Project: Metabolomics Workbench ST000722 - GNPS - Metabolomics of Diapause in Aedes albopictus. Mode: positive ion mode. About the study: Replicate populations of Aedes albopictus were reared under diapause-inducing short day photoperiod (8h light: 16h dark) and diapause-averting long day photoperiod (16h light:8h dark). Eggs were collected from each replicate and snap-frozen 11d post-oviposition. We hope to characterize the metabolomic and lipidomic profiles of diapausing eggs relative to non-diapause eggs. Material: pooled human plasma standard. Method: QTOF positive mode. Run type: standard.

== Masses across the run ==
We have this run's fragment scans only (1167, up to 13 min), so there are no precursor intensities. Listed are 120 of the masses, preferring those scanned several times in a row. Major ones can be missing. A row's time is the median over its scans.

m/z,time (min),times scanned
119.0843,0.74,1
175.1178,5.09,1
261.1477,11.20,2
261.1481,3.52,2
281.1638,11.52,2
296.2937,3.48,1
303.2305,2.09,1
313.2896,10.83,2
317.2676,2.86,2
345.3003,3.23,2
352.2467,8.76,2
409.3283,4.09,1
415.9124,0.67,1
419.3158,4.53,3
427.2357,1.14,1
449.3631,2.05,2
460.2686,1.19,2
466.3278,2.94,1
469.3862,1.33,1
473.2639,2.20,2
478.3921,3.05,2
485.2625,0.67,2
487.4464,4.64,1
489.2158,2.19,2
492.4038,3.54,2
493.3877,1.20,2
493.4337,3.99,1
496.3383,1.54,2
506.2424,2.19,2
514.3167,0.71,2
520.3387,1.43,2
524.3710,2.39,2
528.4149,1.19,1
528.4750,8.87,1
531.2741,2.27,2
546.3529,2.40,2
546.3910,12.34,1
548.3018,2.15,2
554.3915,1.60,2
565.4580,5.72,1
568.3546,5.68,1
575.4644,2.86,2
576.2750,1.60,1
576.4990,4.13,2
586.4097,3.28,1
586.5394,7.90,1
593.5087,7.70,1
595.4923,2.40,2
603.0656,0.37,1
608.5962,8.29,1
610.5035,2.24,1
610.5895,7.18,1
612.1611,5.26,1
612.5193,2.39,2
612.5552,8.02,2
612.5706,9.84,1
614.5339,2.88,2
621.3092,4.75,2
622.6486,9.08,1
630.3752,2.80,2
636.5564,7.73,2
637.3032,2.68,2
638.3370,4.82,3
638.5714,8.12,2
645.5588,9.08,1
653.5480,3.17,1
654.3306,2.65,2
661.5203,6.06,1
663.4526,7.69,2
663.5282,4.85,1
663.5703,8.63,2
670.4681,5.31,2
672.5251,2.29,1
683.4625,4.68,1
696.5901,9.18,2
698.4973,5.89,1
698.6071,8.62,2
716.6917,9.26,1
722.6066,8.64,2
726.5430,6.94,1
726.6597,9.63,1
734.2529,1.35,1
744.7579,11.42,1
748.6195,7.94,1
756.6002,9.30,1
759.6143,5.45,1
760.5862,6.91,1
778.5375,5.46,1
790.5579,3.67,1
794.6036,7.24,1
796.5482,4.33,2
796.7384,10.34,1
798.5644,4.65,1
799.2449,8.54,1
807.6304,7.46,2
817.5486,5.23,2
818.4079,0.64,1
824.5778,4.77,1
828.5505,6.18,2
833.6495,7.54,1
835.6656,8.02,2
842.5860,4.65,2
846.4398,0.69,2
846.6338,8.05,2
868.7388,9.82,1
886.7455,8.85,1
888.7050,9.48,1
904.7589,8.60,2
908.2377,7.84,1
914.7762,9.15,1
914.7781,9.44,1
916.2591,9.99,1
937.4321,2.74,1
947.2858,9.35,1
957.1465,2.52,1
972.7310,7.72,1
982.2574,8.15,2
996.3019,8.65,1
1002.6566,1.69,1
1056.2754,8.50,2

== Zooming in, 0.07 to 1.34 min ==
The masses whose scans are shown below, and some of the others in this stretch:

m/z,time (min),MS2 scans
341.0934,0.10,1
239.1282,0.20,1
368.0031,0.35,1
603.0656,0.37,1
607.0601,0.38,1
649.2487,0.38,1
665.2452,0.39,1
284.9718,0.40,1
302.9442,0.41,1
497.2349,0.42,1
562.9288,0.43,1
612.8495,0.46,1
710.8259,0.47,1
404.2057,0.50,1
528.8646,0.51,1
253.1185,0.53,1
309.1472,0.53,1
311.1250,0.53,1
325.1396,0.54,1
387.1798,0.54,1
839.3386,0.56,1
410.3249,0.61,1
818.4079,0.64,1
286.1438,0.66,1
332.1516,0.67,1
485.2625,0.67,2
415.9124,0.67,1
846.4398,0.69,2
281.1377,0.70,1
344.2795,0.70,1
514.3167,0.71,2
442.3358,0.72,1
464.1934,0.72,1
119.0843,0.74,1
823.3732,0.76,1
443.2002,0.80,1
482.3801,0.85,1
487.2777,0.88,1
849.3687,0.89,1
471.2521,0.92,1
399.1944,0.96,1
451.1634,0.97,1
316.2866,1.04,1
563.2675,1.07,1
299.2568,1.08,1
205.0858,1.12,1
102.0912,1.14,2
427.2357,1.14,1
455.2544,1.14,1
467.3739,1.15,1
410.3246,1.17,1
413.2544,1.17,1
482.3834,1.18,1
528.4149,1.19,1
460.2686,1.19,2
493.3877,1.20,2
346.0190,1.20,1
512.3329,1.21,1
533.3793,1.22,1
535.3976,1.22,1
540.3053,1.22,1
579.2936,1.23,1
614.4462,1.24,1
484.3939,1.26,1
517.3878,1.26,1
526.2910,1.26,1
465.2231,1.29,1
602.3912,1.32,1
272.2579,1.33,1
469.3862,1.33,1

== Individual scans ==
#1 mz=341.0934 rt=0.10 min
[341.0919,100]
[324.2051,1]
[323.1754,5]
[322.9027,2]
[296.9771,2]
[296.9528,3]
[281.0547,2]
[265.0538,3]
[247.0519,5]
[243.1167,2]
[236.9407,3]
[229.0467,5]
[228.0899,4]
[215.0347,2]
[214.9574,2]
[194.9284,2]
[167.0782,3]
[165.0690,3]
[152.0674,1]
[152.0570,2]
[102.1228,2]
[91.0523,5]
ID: Likely formula C19H17O4P ([M+H]+, ion C19H18O4P+).

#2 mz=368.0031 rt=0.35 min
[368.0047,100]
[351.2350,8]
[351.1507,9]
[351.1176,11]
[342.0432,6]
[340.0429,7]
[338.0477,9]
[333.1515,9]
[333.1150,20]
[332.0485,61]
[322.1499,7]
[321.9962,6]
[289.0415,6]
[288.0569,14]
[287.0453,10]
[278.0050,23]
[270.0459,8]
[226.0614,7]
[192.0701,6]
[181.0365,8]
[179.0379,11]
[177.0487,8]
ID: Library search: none. No formula scored well. Precursor loses CH2O2 to 321.9962.

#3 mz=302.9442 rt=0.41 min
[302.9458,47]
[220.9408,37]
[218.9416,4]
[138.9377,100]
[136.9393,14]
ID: Likely inorganic or metal-containing ion. Estimated probability 0.80.

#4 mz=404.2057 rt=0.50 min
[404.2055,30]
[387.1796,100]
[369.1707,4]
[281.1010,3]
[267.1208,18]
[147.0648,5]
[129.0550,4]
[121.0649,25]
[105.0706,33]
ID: Likely formula C22H26O6 ([M+NH4]+, ion C22H30NO6+). Estimated probability 0.99.
Possible structures for C22H26O6 [M+NH4]+ (probability):
- 0.47 Cc1ccc(C2OC3COC(c4ccc(C)cc4)OC3C(C(O)CO)O2)cc1
- 0.06 Cc1cccc(C2OC3COC(c4cccc(C)c4)OC3C(C(O)CO)O2)c1
- 0.05 Cc1ccccc1C1OC2COC(c3ccccc3C)OC2C(C(O)CO)O1
- 0.04 Cc1ccc(C2OCC(C3OC(c4ccc(C)cc4)OC3C(O)CO)O2)cc1
- 0.38 something else

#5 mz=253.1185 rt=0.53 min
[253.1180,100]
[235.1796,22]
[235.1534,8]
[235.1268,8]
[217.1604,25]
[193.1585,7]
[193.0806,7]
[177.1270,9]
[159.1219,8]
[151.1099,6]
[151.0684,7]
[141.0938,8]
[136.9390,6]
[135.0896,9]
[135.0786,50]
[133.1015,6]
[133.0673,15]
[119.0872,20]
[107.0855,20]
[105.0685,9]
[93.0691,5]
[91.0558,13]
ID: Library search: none. No formula scored well. Low-mass fragments fit 133.1015 C10H13+, 107.0855 C8H11+, 93.0691 C7H9+.

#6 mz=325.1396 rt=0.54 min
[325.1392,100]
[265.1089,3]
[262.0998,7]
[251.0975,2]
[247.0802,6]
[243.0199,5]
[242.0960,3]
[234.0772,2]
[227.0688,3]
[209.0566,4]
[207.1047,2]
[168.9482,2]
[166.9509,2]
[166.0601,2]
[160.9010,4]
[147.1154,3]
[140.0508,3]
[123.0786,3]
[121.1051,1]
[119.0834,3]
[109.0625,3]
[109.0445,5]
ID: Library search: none. No formula scored well. Precursor loses C3H9NO2 to 234.0772.

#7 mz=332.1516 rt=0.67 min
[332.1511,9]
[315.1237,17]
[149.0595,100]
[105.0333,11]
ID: [M+NH4]+ of C18H18O5, probably Diethylene glycol dibenzoate, O=C(OCCOCCOC(=O)c1ccccc1)c1ccccc1. Estimated probability 0.87.
Possible structures for C18H18O5 [M+NH4]+ (probability):
- 0.87 Diethylene glycol dibenzoate, O=C(OCCOCCOC(=O)c1ccccc1)c1ccccc1
- 0.13 something else

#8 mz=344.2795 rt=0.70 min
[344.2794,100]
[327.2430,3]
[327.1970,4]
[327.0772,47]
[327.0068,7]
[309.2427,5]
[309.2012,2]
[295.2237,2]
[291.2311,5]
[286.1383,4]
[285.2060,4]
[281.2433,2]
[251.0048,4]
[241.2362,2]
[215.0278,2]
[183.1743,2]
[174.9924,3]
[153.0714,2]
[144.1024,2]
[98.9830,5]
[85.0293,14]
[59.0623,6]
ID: Composition C19H38NO4+; not identified further.

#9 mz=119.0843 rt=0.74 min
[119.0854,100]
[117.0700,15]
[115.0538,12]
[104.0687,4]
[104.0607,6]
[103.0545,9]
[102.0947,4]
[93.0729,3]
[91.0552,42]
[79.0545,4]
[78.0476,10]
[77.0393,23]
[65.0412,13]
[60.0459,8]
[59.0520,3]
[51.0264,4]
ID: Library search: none. No formula scored well. Low-mass fragments fit 117.0700 C9H9+, 103.0545 C8H7+, 79.0545 C6H7+.

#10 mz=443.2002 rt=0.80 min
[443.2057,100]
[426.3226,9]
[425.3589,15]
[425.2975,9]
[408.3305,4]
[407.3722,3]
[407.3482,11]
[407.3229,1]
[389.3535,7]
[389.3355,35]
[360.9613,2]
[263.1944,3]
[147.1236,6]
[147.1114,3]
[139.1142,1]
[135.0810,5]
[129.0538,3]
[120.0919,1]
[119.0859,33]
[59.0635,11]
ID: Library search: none. No formula scored well. Low-mass fragments fit 147.1236 C5H15N4O+, 135.0810 C9H11O+, 119.0859 C9H11+.

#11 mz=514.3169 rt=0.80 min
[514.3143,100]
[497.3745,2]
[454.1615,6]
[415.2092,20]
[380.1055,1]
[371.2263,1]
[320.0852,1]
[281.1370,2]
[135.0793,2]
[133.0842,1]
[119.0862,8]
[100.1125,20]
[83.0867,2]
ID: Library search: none. Formula candidates: C30H44NO6+ 0.37. Low-mass fragments fit 119.0862 C9H11+, 100.1125 C6H14N+.

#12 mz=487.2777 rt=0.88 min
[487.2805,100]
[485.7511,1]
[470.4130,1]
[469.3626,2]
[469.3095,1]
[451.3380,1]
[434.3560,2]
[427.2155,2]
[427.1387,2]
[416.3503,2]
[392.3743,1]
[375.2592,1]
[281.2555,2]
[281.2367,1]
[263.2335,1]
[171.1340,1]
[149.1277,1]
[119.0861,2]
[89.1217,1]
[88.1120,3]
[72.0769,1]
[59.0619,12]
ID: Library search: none. No formula scored well. Low-mass fragments fit 119.0861 C9H11+, 88.1120 C5H14N+.

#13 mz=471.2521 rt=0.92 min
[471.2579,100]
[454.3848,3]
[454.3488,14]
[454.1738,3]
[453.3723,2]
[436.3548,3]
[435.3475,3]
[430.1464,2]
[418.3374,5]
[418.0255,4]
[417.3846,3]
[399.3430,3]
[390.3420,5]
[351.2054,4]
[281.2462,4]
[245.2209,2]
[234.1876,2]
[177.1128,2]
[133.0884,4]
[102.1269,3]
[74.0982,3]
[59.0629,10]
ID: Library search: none. No formula scored well. Low-mass fragments fit 102.1269 C6H16N+.

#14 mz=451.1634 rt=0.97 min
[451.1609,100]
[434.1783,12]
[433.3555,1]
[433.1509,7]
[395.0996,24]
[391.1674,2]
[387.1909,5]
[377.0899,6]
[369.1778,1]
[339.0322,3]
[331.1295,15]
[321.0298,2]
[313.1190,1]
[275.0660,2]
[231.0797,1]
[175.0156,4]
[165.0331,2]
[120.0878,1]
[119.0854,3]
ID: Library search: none. No formula scored well. Precursor loses H2O to 433.1509, C4H8 to 395.0996. Low-mass fragments fit 119.0854 C9H11+.

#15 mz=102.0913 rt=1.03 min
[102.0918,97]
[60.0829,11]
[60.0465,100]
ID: Best ion formula, uncertain: C5H12NO+.

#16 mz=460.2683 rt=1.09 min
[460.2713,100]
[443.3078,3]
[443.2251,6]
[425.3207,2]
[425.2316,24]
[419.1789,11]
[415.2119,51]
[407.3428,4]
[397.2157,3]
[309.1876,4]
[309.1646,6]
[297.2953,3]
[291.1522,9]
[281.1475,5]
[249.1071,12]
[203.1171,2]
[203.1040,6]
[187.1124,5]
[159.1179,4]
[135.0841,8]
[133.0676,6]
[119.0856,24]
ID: Likely formula C26H34O6 ([M+NH4]+, ion C26H38NO6+). A better scan would help confirm this. Estimated probability 0.73.

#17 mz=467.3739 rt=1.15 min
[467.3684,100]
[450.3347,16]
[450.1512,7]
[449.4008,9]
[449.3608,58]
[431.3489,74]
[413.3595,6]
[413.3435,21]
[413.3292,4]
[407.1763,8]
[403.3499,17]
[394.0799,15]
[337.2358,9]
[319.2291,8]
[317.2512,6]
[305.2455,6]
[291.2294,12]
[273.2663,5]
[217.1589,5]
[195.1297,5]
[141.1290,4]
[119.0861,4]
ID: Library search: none. Formula candidates: C28H51O5+ 0.92. If right, neutral C28H50O5, [M+H]+. Precursor loses 3 H2O to 413.3435. Low-mass fragments fit 119.0861 C9H11+.

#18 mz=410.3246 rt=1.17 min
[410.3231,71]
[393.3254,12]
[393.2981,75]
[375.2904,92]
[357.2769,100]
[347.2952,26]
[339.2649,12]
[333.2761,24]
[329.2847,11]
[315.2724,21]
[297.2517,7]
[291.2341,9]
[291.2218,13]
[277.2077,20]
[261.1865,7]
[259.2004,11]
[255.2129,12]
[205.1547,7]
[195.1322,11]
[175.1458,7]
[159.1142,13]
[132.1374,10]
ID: Best ion formula, uncertain: C24H44NO4+. Estimated probability 0.80.

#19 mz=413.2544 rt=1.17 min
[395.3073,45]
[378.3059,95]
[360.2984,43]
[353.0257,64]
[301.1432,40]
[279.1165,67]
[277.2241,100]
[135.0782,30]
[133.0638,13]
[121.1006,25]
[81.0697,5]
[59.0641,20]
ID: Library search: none. No formula scored well. Low-mass fragments fit 121.1006 C9H13+, 81.0697 C6H9+.

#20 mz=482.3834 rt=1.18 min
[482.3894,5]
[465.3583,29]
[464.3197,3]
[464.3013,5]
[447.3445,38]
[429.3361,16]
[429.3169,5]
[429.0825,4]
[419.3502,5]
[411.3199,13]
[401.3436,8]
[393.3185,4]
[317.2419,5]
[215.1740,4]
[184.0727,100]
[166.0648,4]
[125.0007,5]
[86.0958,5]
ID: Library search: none. No formula scored well. Precursor loses NH3 to 465.3583, H2O + NH3 to 447.3445.

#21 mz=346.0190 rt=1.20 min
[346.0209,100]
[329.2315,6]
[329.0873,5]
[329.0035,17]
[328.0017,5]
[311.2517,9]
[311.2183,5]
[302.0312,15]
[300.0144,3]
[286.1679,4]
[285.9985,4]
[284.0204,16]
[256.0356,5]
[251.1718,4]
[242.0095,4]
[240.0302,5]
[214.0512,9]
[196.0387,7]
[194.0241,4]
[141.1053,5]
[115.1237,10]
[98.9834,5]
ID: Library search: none. No formula scored well. Precursor loses CH2O2 to 300.0144, C2H4O2 to 285.9985. Low-mass fragments fit 115.1237 C6H15N2+.

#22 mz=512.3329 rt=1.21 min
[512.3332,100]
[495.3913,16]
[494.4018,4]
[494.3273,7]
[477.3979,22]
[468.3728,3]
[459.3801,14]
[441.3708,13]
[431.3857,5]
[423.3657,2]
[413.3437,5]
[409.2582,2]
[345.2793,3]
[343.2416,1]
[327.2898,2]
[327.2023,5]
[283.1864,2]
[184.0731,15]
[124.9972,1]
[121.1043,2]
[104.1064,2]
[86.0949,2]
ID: Best ion formula, uncertain: C24H51NO8P+.

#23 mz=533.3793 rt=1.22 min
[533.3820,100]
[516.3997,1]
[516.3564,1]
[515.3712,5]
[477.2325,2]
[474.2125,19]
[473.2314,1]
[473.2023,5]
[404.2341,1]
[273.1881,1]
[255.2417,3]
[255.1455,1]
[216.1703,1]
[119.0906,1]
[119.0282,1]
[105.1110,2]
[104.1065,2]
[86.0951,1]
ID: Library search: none. No formula scored well. Precursor loses H2O to 515.3712. Low-mass fragments fit 104.1065 C5H14NO+.

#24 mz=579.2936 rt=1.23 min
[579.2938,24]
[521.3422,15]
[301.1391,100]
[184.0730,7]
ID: Best ion formula, uncertain: C32H44NaO8+. A better scan would help confirm this. Estimated probability 0.88.

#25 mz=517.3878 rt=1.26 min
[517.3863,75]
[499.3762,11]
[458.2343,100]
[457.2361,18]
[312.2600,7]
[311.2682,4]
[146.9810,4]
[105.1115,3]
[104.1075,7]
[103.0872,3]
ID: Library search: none. No formula scored well. Precursor loses H2O to 499.3762. Low-mass fragments fit 104.1075 C5H14NO+.

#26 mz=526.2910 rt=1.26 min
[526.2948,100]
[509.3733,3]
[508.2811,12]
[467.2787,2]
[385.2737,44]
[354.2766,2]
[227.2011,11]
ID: lysophosphatidylethanolamine; LPE 22:6; C27H44NO7P; [M+H]+.

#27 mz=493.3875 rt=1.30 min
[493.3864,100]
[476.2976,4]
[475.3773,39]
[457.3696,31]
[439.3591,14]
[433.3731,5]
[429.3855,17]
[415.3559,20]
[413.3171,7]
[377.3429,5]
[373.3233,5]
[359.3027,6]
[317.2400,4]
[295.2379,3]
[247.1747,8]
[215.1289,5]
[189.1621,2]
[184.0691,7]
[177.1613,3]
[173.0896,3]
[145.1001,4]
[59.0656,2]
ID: Best ion formula, uncertain: C30H53O5+. Estimated probability 0.76.
Possible structures for C30H52O5 [M+H]+ (probability):
- 0.13 CC(CCC(O)C(C)(C)O)C1CCC2(C)C3=C(CC(O)C12C)C1(C)CC(O)C(O)C(C)(C)C1CC3
- 0.87 something else

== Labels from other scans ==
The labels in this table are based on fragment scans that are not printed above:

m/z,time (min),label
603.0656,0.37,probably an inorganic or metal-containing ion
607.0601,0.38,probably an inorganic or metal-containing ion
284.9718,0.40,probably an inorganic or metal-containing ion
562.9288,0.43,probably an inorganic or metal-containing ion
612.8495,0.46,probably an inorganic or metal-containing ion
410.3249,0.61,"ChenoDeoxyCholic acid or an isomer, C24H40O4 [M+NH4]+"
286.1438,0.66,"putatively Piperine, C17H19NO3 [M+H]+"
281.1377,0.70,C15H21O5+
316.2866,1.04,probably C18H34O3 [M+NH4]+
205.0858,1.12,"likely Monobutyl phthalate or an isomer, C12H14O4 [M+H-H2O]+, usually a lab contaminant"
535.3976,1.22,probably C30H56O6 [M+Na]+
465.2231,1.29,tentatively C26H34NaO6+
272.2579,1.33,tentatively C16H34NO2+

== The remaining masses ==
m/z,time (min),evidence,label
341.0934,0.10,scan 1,probably C19H17O4P [M+H]+
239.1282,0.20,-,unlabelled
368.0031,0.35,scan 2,unlabelled
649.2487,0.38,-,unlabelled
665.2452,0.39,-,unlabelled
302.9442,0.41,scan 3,probably an inorganic or metal-containing ion
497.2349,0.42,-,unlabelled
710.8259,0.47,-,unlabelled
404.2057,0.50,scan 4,probably C22H26O6 [M+NH4]+
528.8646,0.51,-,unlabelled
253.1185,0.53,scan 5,unlabelled
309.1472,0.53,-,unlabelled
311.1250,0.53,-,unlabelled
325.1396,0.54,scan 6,unlabelled
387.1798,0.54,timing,probably [M+H]+ of the molecule that gives 404.2057 (C22H26O6)
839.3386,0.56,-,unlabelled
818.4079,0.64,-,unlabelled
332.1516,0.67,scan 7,"likely Diethylene glycol dibenzoate, C18H18O5 [M+NH4]+, usually a lab contaminant"
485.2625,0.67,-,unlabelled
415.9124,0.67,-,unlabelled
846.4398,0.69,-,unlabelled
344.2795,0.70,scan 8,probably C19H38NO4+
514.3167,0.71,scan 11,unlabelled
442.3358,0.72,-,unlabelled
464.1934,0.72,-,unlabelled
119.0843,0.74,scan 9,unlabelled
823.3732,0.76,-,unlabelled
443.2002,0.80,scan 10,unlabelled
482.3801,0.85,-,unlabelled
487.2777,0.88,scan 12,unlabelled
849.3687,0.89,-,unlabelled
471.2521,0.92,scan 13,unlabelled
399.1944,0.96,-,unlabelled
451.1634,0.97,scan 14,unlabelled
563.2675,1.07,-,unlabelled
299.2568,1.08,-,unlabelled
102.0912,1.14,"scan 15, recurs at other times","tentatively C5H12NO+ (perhaps background, or a peak's tail)"
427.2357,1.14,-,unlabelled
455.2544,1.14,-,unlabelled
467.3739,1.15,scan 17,unlabelled
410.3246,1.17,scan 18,tentatively C24H44NO4+
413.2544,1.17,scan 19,unlabelled
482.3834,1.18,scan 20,unlabelled
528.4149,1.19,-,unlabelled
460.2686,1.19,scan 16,probably C26H34O6 [M+NH4]+
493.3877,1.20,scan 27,tentatively C30H53O5+
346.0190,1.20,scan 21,unlabelled
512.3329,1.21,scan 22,tentatively C24H51NO8P+
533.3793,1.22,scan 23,unlabelled
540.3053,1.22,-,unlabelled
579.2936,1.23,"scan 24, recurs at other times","tentatively C32H44NaO8+ (perhaps background, or a peak's tail)"
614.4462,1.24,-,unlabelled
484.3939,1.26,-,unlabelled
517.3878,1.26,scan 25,unlabelled
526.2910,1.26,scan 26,"LPE 22:6, C27H44NO7P [M+H]+"
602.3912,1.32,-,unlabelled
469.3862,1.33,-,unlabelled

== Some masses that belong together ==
- At 0.50 min, 2 masses probably come from one molecule, C22H26O6: 404.2057 [M+NH4]+ and 387.1798 [M+H]+.